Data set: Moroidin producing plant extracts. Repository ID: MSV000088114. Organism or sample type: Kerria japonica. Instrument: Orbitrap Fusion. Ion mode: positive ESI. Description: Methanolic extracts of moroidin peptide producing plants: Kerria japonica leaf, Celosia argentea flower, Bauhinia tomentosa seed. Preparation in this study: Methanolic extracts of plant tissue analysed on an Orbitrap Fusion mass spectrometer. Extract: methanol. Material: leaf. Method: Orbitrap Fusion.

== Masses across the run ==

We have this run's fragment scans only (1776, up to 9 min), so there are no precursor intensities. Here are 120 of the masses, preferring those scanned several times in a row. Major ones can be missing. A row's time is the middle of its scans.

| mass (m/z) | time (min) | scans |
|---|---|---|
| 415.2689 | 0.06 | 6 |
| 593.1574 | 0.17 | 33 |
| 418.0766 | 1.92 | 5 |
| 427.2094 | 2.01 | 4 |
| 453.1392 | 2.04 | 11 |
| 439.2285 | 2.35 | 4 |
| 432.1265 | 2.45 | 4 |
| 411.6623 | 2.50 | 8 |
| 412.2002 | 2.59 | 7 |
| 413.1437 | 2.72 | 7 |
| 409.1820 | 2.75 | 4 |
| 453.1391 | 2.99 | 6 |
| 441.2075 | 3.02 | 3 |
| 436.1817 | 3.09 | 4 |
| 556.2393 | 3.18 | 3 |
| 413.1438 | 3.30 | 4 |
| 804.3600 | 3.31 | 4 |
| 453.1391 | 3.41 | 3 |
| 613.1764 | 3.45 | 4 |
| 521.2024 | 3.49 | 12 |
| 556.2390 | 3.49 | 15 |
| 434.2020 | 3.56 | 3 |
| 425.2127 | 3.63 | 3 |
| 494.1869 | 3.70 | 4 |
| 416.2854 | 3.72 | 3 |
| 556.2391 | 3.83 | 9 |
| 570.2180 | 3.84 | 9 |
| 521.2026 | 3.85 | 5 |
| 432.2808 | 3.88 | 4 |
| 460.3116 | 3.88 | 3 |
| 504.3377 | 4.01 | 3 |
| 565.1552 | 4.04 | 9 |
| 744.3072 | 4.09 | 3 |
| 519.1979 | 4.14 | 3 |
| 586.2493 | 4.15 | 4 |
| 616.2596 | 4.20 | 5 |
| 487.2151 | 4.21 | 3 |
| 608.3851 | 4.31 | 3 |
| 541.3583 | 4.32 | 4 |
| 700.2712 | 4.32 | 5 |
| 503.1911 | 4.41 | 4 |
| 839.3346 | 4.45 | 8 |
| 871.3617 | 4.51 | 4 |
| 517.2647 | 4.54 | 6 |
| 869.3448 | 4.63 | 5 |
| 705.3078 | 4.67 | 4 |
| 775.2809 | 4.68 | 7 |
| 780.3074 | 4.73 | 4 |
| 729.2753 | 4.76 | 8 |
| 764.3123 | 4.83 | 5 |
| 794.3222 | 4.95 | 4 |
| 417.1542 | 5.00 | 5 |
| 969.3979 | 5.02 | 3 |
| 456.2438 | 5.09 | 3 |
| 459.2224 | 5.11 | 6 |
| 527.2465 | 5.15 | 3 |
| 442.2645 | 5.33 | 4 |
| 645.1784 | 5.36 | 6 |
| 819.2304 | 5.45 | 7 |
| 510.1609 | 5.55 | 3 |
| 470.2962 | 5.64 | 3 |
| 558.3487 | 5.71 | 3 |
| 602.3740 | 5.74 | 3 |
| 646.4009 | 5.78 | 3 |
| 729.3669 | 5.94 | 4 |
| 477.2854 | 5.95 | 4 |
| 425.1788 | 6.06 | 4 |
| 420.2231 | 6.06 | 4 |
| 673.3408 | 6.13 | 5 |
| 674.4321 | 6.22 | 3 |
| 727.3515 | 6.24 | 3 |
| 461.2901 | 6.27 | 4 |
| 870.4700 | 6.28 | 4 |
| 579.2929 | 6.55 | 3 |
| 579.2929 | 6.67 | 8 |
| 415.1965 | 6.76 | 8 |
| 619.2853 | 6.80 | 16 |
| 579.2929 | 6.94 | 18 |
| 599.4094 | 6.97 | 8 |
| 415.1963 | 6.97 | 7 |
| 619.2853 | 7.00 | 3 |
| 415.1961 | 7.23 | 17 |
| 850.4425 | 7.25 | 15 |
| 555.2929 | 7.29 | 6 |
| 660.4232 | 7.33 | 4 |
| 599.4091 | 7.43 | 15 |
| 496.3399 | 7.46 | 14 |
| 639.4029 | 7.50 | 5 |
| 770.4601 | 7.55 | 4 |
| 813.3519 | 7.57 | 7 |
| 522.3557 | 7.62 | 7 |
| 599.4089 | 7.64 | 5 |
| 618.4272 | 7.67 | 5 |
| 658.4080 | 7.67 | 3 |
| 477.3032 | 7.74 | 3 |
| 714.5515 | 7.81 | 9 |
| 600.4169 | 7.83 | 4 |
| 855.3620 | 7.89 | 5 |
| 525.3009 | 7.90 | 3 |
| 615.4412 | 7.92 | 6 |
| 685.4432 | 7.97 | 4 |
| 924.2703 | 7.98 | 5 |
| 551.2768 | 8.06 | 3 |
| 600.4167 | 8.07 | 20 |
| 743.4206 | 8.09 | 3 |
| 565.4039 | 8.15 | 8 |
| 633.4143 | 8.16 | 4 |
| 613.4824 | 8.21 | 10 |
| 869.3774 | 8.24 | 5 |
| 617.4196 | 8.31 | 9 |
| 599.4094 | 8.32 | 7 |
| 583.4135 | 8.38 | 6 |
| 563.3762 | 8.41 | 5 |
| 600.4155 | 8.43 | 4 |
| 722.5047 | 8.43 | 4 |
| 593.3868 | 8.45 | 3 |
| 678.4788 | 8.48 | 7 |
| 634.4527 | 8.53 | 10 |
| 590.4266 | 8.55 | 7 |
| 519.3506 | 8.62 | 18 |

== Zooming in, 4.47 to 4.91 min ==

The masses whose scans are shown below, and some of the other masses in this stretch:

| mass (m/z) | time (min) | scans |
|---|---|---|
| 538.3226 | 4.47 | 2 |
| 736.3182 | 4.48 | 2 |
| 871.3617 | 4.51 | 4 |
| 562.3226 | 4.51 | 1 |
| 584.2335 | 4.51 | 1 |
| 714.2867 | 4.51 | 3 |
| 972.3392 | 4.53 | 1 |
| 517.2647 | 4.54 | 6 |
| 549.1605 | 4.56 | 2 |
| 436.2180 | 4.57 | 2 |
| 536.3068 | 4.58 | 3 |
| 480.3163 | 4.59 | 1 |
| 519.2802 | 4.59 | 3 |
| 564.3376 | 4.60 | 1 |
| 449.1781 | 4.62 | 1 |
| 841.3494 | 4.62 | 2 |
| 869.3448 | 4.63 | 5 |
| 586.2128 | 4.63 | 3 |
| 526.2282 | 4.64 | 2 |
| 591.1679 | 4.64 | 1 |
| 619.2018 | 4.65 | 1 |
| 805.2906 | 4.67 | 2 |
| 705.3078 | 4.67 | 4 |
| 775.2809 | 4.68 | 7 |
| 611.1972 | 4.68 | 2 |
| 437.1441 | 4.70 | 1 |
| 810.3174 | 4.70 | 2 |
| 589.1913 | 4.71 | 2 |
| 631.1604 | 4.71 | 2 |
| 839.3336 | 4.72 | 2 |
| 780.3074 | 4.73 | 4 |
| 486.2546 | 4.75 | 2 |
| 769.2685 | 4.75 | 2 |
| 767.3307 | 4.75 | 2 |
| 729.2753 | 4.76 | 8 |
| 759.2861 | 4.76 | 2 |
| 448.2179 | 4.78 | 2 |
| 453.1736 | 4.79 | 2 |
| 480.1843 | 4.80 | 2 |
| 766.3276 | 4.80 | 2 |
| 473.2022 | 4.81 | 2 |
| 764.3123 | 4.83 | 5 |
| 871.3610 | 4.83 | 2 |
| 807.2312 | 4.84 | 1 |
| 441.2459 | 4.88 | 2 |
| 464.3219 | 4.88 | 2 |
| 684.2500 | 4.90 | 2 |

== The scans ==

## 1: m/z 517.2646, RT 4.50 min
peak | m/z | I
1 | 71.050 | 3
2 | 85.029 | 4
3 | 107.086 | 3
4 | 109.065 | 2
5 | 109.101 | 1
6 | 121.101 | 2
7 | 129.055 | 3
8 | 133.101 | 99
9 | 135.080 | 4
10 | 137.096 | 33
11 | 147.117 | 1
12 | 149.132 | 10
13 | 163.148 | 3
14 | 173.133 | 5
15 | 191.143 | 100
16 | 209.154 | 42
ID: The ion is C25H41O11+. Class: Fatty Acyls.
Peak assignments: 85.029 C4H5O2+ | 133.101 C10H13+ | 137.096 C9H13O+ | 149.132 C11H17+ | 173.133 C13H17+ | 191.143 C13H19O+ | 209.154 C13H21O2+

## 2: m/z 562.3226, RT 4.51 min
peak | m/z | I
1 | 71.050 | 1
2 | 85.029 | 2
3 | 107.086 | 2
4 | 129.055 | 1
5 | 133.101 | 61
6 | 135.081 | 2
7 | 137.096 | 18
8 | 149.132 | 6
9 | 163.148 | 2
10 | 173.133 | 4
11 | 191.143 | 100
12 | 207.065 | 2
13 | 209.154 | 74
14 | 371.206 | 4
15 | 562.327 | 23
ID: Formula candidates: C27H48NO11+, score 0.83. Under C27H48NO11+: peaks explained: 209.154 C13H21O2+, 191.143 C13H19O+, 149.132 C11H17+, 137.096 C9H13O+, 133.101 C10H13+. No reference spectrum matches.

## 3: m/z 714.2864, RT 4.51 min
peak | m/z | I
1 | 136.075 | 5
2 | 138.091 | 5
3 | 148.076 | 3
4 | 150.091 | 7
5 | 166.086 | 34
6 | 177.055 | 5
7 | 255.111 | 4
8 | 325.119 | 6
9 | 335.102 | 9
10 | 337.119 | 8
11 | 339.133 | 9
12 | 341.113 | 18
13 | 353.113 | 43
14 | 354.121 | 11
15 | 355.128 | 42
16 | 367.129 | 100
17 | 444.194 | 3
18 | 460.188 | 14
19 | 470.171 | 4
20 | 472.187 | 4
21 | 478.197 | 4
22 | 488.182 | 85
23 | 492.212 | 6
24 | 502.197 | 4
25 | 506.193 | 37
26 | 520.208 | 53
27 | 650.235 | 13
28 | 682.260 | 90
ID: Likely formula C35H43N3O13 ([M+H]+, ion C35H44N3O13+).
Peak assignments: 136.075 C8H10NO+ | 138.091 C8H12NO+ | 150.091 C9H12NO+ | 166.086 C9H12NO2+ | 177.055 C10H9O3+ | 325.119 C18H17N2O4+ | 335.102 C19H15N2O4+ | 337.119 C19H17N2O4+ | 341.113 C18H17N2O5+ | 353.113 C19H17N2O5+ | 354.121 C19H18N2O5+• | 355.128 C19H19N2O5+ | 367.129 C20H19N2O5+ | 460.188 C26H26N3O5+ | 472.187 C27H26N3O5+ | 488.182 C27H26N3O6+ | 492.212 C27H30N3O6+ | 502.197 C28H28N3O6+ | 506.193 C27H28N3O7+ | 520.208 C28H30N3O7+ (C7H14O6 lost) | 650.235 C33H36N3O11+ | 682.260 C34H40N3O12+ (CH4O lost)

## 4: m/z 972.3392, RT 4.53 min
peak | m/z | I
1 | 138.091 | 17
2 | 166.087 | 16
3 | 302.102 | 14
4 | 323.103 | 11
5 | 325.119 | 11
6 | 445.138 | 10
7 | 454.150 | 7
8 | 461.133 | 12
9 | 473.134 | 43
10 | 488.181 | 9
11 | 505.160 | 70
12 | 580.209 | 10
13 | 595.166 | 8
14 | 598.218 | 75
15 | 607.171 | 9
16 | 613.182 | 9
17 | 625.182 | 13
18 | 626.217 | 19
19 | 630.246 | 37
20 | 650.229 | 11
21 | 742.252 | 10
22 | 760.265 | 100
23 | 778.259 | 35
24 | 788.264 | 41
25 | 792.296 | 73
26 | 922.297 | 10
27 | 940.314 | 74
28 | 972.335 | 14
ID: Precursor loses CH4O to 940.314. By mass alone: 166.087 C9H12NO2+, 138.091 C8H12NO+. No confident formula. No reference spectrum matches.

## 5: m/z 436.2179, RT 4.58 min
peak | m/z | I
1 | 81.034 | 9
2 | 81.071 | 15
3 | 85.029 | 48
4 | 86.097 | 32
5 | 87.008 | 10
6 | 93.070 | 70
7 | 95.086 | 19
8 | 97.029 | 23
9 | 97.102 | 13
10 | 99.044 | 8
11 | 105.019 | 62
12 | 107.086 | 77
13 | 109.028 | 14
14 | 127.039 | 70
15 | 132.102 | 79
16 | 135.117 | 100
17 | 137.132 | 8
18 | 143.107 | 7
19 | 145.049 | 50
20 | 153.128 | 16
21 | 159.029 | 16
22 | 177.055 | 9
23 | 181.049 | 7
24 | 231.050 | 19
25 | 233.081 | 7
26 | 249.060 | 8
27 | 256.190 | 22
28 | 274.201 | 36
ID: The ion is C19H34NO10+.
Peak assignments: 81.034 C5H5O+ | 81.071 C6H9+ | 85.029 C4H5O2+ | 87.008 C3H3O3+ | 93.070 C7H9+ | 95.086 C7H11+ | 97.029 C5H5O2+ | 97.102 C7H13+ | 99.044 C5H7O2+ | 105.019 C3H5O4+ | 107.086 C8H11+ | 109.028 C6H5O2+ | 127.039 C6H7O3+ | 135.117 C10H15+ | 137.132 C10H17+ | 143.107 C8H15O2+ | 145.049 C6H9O4+ | 153.128 C10H17O+ | 159.029 C6H7O5+ | 177.055 C10H9O3+ | 181.049 C9H9O4+ | 231.050 C9H11O7+ | 233.081 C13H13O4+ | 249.060 C9H13O8+ (C10H21NO2 lost) | 256.190 C14H26NO3+ (C5H8O7 lost) | 274.201 C14H28NO4+ (C5H6O6 lost)

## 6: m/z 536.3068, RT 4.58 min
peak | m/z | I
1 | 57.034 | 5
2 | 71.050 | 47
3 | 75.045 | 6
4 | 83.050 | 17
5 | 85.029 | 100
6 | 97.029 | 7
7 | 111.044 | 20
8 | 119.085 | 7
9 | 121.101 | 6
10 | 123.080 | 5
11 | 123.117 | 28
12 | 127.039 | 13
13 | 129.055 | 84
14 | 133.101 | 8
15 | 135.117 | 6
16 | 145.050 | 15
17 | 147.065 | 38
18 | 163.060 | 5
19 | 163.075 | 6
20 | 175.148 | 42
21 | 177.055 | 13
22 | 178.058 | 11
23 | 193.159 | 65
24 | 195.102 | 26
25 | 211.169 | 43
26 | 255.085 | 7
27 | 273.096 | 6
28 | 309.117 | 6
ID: Likely formula C25H42O11 ([M+NH4]+, ion C25H46NO11+).
Peak assignments: 57.034 C3H5O+ | 71.050 C4H7O+ | 75.045 C3H7O2+ | 83.050 C5H7O+ | 85.029 C4H5O2+ | 97.029 C5H5O2+ | 111.044 C6H7O2+ | 119.085 C9H11+ | 121.101 C9H13+ | 123.080 C8H11O+ | 123.117 C9H15+ | 127.039 C6H7O3+ | 129.055 C6H9O3+ | 133.101 C10H13+ | 135.117 C10H15+ | 145.050 C6H9O4+ | 147.065 C6H11O4+ | 163.060 C6H11O5+ | 163.075 C10H11O2+ | 175.148 C13H19+ | 177.055 C10H9O3+ | 193.159 C13H21O+ | 195.102 C11H15O3+ | 211.169 C13H23O2+ | 309.117 C12H21O9+

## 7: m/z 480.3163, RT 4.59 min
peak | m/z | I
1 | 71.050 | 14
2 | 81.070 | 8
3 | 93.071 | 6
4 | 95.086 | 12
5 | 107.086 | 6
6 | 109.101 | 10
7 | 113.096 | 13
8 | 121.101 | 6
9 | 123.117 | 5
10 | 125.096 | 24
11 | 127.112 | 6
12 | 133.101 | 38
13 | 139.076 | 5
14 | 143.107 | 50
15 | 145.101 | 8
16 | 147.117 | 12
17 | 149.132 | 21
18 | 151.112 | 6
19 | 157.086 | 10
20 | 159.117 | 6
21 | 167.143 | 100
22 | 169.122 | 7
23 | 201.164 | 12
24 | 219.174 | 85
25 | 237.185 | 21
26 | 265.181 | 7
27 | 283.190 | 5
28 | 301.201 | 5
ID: Likely formula C23H42O9 ([M+NH4]+, ion C23H46NO9+).
Peak assignments: 71.050 C4H7O+ | 81.070 C6H9+ | 93.071 C7H9+ | 95.086 C7H11+ | 107.086 C8H11+ | 109.101 C8H13+ | 113.096 C7H13O+ | 121.101 C9H13+ | 123.117 C9H15+ | 125.096 C8H13O+ | 127.112 C8H15O+ | 133.101 C10H13+ | 139.076 C8H11O2+ | 143.107 C8H15O2+ | 145.101 C11H13+ | 147.117 C11H15+ | 149.132 C11H17+ | 151.112 C10H15O+ | 157.086 C8H13O3+ | 159.117 C12H15+ | 167.143 C11H19O+ | 169.122 C10H17O2+ | 201.164 C15H21+ | 219.174 C15H23O+ | 237.185 C15H25O2+ | 301.201 C16H29O5+ (C7H17NO4 lost)

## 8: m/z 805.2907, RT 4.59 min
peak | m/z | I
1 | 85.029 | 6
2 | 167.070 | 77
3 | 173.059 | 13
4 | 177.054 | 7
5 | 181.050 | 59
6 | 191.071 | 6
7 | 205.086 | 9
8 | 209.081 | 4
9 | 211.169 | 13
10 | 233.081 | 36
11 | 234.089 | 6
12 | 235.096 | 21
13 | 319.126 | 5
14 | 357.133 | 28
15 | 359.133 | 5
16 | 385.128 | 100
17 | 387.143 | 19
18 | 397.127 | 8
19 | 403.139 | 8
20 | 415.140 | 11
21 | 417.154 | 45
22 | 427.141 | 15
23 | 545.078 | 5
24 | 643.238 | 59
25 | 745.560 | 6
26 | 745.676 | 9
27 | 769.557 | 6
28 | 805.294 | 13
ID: The ion is C39H49O18+. Class: Lignan glycosides.
Peak assignments: 85.029 C4H5O2+ | 167.070 C9H11O3+ | 173.059 C11H9O2+ | 177.054 C10H9O3+ | 181.050 C9H9O4+ | 191.071 C11H11O3+ | 205.086 C12H13O3+ | 209.081 C11H13O4+ | 211.169 C13H23O2+ | 233.081 C13H13O4+ | 357.133 C20H21O6+ | 359.133 C16H23O9+ | 385.128 C21H21O7+ | 387.143 C21H23O7+ | 403.139 C21H23O8+ | 415.140 C22H23O8+ | 417.154 C22H25O8+ | 545.078 C21H21O17+ | 643.238 C33H39O13+ (C6H10O5 lost) | 805.294 precursor

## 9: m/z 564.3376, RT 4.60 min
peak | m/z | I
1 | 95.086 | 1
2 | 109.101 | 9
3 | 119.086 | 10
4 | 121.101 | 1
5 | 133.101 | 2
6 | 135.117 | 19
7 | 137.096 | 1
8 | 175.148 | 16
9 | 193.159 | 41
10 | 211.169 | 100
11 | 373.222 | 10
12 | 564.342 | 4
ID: Likely formula C27H46O11 ([M+NH4]+, ion C27H50NO11+).
Peak assignments: 109.101 C8H13+ | 119.086 C9H11+ | 135.117 C10H15+ | 175.148 C13H19+ | 193.159 C13H21O+ | 211.169 C13H23O2+ | 373.222 C19H33O7+ (C8H17NO4 lost) | 564.342 precursor

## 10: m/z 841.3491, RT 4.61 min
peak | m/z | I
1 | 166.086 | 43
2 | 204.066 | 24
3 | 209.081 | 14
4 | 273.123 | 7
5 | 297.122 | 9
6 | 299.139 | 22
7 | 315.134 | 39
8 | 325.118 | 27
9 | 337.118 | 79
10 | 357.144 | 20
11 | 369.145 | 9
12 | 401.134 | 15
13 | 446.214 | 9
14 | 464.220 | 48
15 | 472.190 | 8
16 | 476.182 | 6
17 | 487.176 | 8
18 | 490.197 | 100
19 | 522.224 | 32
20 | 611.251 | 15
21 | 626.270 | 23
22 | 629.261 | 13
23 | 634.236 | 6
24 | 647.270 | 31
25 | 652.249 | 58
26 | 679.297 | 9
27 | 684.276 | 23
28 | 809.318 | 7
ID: [M+H]+ of C41H52N4O15; a weak lead is COC(=O)C1C(=O)c2c([nH]c(Cc3[nH]c(C=O)c(C)c3CCOC3OC(CO)C(O)C(O)C3O)c2C)C1c1[nH]c(CC2NC(=O)C(C(O)CO)=C2C)c(C)c1CCC(=O)O or something close to it. Class: Tetrapyrroles and derivatives. A better scan would help confirm this.
Peak assignments: 166.086 C9H12NO2+ | 204.066 C11H10NO3+ | 209.081 C11H13O4+ | 273.123 C15H17N2O3+ | 299.139 C17H19N2O3+ | 315.134 C17H19N2O4+ | 325.118 C18H17N2O4+ | 337.118 C19H17N2O4+ | 357.144 C19H21N2O5+ | 369.145 C20H21N2O5+ | 446.214 C19H32N3O9+ | 476.182 C26H26N3O6+ | 487.176 C29H27O7+ | 490.197 C27H28N3O6+ | 522.224 C28H32N3O7+ | 611.251 C33H39O11+ | 626.270 C32H40N3O10+ | 652.249 C33H38N3O11+ (C8H15NO4 lost) | 684.276 C34H42N3O12+ (C7H11NO3 lost)

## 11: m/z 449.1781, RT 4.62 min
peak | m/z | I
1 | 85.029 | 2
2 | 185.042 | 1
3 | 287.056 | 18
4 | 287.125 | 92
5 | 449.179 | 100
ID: Likely formula C21H30O9 ([M+Na]+, ion C21H30NaO9+).
Peak assignments: 287.125 C15H20NaO4+ (C6H10O5 lost) | 449.179 precursor

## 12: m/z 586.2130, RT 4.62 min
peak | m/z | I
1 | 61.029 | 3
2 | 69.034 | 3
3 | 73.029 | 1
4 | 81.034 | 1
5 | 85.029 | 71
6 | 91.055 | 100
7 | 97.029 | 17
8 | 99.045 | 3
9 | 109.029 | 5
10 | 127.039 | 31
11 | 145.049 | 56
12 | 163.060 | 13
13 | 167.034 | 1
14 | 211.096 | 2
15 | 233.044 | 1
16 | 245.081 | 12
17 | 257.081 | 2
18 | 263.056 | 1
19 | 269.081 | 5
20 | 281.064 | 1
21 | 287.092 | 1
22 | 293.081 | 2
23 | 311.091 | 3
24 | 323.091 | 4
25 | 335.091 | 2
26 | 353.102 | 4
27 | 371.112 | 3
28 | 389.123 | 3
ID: Likely formula C26H32O14 ([M+NH4]+, ion C26H36NO14+).
Peak assignments: 85.029 C4H5O2+ | 91.055 C7H7+ | 97.029 C5H5O2+ | 109.029 C6H5O2+ | 127.039 C6H7O3+ | 145.049 C6H9O4+ | 163.060 C6H11O5+ | 245.081 C14H13O4+ | 269.081 C16H13O4+

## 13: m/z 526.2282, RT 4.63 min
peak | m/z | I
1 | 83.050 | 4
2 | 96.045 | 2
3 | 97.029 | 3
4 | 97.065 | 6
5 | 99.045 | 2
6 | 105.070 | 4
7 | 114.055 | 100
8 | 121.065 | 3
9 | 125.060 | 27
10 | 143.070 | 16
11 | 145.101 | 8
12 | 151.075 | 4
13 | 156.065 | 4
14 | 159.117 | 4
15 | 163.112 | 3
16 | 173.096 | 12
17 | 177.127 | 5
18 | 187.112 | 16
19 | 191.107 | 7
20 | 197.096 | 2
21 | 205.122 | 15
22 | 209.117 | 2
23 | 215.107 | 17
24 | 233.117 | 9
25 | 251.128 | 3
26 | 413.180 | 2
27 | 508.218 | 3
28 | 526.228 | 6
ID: The ion is C25H36NO11+.
Peak assignments: 97.065 C6H9O+ | 114.055 C5H8NO2+ | 125.060 C7H9O2+ | 143.070 C7H11O3+ | 145.101 C11H13+ | 173.096 C12H13O+ | 177.127 C12H17O+ | 187.112 C13H15O+ | 191.107 C12H15O2+ | 205.122 C13H17O2+ | 215.107 C14H15O2+ | 233.117 C14H17O3+ | 526.228 precursor

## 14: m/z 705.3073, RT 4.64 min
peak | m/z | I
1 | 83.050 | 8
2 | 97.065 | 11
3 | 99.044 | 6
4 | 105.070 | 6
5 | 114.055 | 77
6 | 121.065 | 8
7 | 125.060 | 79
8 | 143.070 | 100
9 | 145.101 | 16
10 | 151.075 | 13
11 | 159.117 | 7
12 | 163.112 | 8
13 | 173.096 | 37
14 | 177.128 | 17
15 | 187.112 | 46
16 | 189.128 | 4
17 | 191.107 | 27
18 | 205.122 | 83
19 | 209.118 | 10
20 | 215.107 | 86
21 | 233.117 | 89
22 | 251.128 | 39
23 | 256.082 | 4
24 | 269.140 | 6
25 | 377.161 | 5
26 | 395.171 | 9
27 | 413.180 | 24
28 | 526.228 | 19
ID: By mass alone: 163.112 C11H15O+, 159.117 C12H15+, 151.075 C9H11O2+, 145.101 C11H13+, 143.070 C7H11O3+, 125.060 C7H9O2+, 121.065 C8H9O+, 114.055 C5H8NO2+, 105.070 C8H9+, 99.044 C5H7O2+, 97.065 C6H9O+, 83.050 C5H7O+. Formula candidates: C31H49N2O16+, score 0.36. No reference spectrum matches.

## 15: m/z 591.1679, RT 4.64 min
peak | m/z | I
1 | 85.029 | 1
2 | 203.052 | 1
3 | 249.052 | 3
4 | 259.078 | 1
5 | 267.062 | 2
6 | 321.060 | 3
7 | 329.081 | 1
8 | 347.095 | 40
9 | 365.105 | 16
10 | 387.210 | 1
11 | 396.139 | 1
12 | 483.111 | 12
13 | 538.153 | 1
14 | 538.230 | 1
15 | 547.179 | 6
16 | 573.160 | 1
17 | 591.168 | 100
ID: Comes out with scan 12, and together they fit one molecule, C26H32O14, as [M+NH4]+ there and [M+Na]+ here. That would make the ion C26H32NaO14+.
Peak assignments: 249.052 C14H10NaO3+ | 267.062 C14H12NaO4+ | 347.095 C12H20NaO10+ | 365.105 C12H22NaO11+ | 483.111 C19H24NaO13+ (C7H8O lost) | 547.179 C25H32NaO12+ (CO2 lost) | 591.168 precursor
Candidates for C26H32O14 [M+Na]+, with the chance of each: 13% O=C(OCc1ccccc1)c1c(O)cccc1OC1OC(COC2OC(CO)C(O)C(O)C2O)C(O)C(O)C1O (in silico) | 87% not listed

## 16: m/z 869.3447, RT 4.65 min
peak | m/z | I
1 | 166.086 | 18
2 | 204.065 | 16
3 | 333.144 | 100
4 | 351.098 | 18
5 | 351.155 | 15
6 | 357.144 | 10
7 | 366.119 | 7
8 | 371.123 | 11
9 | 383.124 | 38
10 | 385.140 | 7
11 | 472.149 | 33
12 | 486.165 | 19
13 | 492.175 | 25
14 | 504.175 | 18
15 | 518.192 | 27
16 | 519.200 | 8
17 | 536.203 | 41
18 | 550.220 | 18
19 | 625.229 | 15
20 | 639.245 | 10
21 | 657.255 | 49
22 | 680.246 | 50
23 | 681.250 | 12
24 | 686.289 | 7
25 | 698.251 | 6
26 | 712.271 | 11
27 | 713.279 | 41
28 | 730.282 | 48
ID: By mass alone: 166.086 C9H12NO2+. No confident formula. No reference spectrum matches.

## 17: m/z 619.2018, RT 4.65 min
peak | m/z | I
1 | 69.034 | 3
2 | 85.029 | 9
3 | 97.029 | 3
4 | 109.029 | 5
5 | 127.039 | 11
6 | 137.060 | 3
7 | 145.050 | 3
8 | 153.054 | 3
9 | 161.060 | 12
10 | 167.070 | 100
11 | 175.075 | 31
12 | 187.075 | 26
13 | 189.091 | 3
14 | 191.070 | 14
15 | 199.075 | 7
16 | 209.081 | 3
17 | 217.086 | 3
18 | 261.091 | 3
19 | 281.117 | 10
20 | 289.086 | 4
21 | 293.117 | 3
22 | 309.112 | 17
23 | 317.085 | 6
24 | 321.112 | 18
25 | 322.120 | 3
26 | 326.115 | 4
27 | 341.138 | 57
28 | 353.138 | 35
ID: The ion is C30H35O14+. Class: 2-arylbenzofuran flavonoids.
Peak assignments: 85.029 C4H5O2+ | 109.029 C6H5O2+ | 127.039 C6H7O3+ | 161.060 C10H9O2+ | 167.070 C9H11O3+ | 175.075 C11H11O2+ | 187.075 C12H11O2+ | 191.070 C11H11O3+ | 199.075 C13H11O2+ | 281.117 C18H17O3+ | 289.086 C19H13O3+ | 309.112 C19H17O4+ | 321.112 C20H17O4+ | 341.138 C20H21O5+ | 353.138 C21H21O5+

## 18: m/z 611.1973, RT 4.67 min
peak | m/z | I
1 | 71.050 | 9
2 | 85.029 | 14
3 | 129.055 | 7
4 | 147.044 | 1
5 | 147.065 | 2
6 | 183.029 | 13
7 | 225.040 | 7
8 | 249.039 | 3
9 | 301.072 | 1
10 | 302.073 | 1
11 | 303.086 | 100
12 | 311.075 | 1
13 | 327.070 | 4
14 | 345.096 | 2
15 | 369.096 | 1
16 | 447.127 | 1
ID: Neohesperidin, COc1ccc(C2CC(=O)c3c(O)cc(OC4OC(CO)C(O)C(O)C4OC4OC(C)C(O)C(O)C4O)cc3O2)cc1O or a close isomer (C28H34O15, [M+H]+). Class: Flavonoids.
Peak assignments: 71.050 C4H7O+ | 85.029 C4H5O2+ | 129.055 C6H9O3+ | 183.029 C8H7O5+ | 225.040 C10H9O6+ | 303.086 C16H15O6+ | 327.070 C14H15O9+

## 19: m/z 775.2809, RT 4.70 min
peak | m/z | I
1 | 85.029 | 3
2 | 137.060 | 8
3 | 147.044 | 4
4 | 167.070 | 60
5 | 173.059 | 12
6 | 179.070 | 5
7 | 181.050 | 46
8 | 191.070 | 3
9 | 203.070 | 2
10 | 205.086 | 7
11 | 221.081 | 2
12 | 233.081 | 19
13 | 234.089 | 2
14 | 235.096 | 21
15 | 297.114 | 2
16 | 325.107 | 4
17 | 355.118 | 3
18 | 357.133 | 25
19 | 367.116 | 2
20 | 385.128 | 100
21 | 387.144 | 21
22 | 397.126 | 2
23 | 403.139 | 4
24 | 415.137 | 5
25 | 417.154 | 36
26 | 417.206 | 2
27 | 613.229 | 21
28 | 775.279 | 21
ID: The ion is C38H47O17+. Class: Lignan glycosides.
Peak assignments: 137.060 C8H9O2+ | 167.070 C9H11O3+ | 173.059 C11H9O2+ | 179.070 C10H11O3+ | 181.050 C9H9O4+ | 205.086 C12H13O3+ | 233.081 C13H13O4+ | 235.096 C13H15O4+ | 357.133 C20H21O6+ | 385.128 C21H21O7+ | 387.144 C21H23O7+ | 403.139 C21H23O8+ | 417.154 C22H25O8+ | 613.229 C32H37O12+ (C6H10O5 lost) | 775.279 precursor

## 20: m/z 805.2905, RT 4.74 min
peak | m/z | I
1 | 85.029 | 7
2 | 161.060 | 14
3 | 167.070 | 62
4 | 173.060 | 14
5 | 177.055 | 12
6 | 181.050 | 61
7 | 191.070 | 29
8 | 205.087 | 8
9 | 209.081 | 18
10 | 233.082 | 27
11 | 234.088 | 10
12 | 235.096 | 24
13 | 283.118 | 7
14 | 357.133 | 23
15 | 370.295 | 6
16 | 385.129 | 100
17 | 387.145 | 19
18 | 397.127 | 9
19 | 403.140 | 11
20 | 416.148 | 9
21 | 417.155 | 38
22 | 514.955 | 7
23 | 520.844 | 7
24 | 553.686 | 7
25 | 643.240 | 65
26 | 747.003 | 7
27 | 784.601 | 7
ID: The ion is C39H49O18+.
Peak assignments: 85.029 C4H5O2+ | 161.060 C10H9O2+ | 167.070 C9H11O3+ | 173.060 C11H9O2+ | 177.055 C10H9O3+ | 181.050 C9H9O4+ | 191.070 C11H11O3+ | 205.087 C12H13O3+ | 209.081 C11H13O4+ | 235.096 C13H15O4+ | 283.118 C14H19O6+ | 357.133 C20H21O6+ | 385.129 C21H21O7+ | 387.145 C21H23O7+ | 403.140 C21H23O8+ | 417.155 C22H25O8+ | 643.240 C33H39O13+ (C6H10O5 lost)

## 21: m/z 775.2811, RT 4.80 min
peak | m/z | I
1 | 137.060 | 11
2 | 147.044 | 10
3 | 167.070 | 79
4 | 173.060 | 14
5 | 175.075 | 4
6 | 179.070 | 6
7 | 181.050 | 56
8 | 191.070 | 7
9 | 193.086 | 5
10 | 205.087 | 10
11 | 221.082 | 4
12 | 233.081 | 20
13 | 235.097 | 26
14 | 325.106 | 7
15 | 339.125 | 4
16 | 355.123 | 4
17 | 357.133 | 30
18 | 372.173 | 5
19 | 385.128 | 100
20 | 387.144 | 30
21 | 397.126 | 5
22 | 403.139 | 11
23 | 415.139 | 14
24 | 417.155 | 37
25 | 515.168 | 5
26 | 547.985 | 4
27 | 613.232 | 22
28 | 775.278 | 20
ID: The ion is C38H47O17+. Class: Lignan glycosides.
Peak assignments: 137.060 C8H9O2+ | 147.044 C9H7O2+ | 167.070 C9H11O3+ | 173.060 C11H9O2+ | 175.075 C11H11O2+ | 179.070 C10H11O3+ | 181.050 C9H9O4+ | 191.070 C11H11O3+ | 193.086 C11H13O3+ | 205.087 C12H13O3+ | 221.082 C12H13O4+ | 233.081 C13H13O4+ | 235.097 C13H15O4+ | 357.133 C20H21O6+ | 385.128 C21H21O7+ | 387.144 C21H23O7+ | 403.139 C21H23O8+ | 415.139 C22H23O8+ | 417.155 C22H25O8+ | 775.278 precursor

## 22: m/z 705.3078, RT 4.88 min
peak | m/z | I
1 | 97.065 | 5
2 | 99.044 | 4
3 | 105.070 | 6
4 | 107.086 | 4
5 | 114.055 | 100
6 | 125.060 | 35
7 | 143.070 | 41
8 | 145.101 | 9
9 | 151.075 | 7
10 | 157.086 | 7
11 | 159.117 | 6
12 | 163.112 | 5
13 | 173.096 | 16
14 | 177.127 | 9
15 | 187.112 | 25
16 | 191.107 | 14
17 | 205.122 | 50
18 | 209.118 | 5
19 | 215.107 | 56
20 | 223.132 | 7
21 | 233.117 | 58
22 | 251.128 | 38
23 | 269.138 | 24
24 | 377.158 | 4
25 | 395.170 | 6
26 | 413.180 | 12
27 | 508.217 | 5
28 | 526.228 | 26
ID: By mass alone: 159.117 C12H15+, 157.086 C8H13O3+, 145.101 C11H13+, 143.070 C7H11O3+, 125.060 C7H9O2+, 114.055 C5H8NO2+, 105.070 C8H9+. Formula candidates: C31H49N2O16+, score 0.42. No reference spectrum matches.

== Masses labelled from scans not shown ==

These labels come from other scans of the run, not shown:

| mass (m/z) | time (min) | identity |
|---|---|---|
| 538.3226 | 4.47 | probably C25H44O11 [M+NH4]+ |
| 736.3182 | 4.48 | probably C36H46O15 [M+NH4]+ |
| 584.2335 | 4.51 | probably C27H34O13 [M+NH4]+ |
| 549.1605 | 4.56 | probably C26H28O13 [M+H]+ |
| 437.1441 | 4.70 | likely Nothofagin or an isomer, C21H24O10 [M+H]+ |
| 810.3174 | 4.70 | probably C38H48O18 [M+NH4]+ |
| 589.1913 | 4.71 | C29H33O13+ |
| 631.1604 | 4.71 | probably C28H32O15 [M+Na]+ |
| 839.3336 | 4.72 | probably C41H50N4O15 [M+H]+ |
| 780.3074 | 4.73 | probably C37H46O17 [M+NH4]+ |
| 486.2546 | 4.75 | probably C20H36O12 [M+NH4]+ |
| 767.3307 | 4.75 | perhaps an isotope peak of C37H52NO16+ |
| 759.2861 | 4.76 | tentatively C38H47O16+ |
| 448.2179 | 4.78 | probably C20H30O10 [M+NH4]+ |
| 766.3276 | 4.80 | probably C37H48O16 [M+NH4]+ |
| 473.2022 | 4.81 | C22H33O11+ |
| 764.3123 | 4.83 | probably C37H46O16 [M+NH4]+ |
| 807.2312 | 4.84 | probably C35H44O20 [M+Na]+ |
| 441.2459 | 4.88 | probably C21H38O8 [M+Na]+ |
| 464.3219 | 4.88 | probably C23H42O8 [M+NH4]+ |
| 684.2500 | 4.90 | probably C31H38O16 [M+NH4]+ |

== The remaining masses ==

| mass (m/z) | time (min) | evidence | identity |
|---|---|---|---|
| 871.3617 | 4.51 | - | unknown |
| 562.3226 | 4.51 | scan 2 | unknown |
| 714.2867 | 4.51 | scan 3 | probably C35H43N3O13 [M+H]+ |
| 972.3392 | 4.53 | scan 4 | unknown |
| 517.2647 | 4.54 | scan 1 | C25H41O11+ |
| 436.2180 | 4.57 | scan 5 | C19H34NO10+ |
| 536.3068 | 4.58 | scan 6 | probably C25H42O11 [M+NH4]+ |
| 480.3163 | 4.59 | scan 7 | probably C23H42O9 [M+NH4]+ |
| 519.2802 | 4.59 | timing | probably [M+H]+ of the molecule that gives 536.3068 (C25H42O11) |
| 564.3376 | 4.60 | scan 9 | probably C27H46O11 [M+NH4]+ |
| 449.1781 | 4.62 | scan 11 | probably C21H30O9 [M+Na]+ |
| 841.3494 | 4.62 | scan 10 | tentatively COC(=O)C1C(=O)c2c([nH]c(Cc3[nH]c(C=O)c(C)c3CCOC3OC(CO)C(O)C(O)C3O)c2C)C1c1[nH]c(CC2NC(=O)C(C(O)CO)=C2C)c(C)c1CCC(=O)O or an isomer, C41H52N4O15 [M+H]+ |
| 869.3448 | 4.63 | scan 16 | unknown |
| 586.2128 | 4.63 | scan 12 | probably C26H32O14 [M+NH4]+ |
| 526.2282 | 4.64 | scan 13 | C25H36NO11+ |
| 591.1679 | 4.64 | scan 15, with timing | probably [M+Na]+ of the molecule that gives 586.2128 (C26H32O14) |
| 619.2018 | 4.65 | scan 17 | C30H35O14+ |
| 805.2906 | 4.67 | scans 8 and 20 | C39H49O18+ |
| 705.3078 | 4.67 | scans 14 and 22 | unknown |
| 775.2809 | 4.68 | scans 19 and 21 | C38H47O17+ |
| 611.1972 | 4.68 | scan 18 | Neohesperidin or an isomer, C28H34O15 [M+H]+ |
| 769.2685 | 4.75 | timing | probably [M+Na]+ of the molecule that gives 764.3123 (C37H46O16) |
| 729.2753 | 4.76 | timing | probably [M+H-H2O]+ of the molecule that gives 764.3123 (C37H46O16) |
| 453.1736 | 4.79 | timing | probably [M+Na]+ of the molecule that gives 448.2179 (C20H30O10) |
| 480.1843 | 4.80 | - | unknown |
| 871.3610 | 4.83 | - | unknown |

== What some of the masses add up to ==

- At 4.58 min, 2 masses probably come from one molecule, C25H42O11: 536.3068 [M+NH4]+ and 519.2802 [M+H]+.
- At 4.63 min, 2 masses probably come from one molecule, C26H32O14: 586.2128 [M+NH4]+ and 591.1679 [M+Na]+.
- At 4.78 min, 2 masses probably come from one molecule, C20H30O10: 448.2179 [M+NH4]+ and 453.1736 [M+Na]+.
- At 4.83 min, 3 masses probably come from one molecule, C37H46O16: 764.3123 [M+NH4]+, 769.2685 [M+Na]+ and 729.2753 [M+H-H2O]+.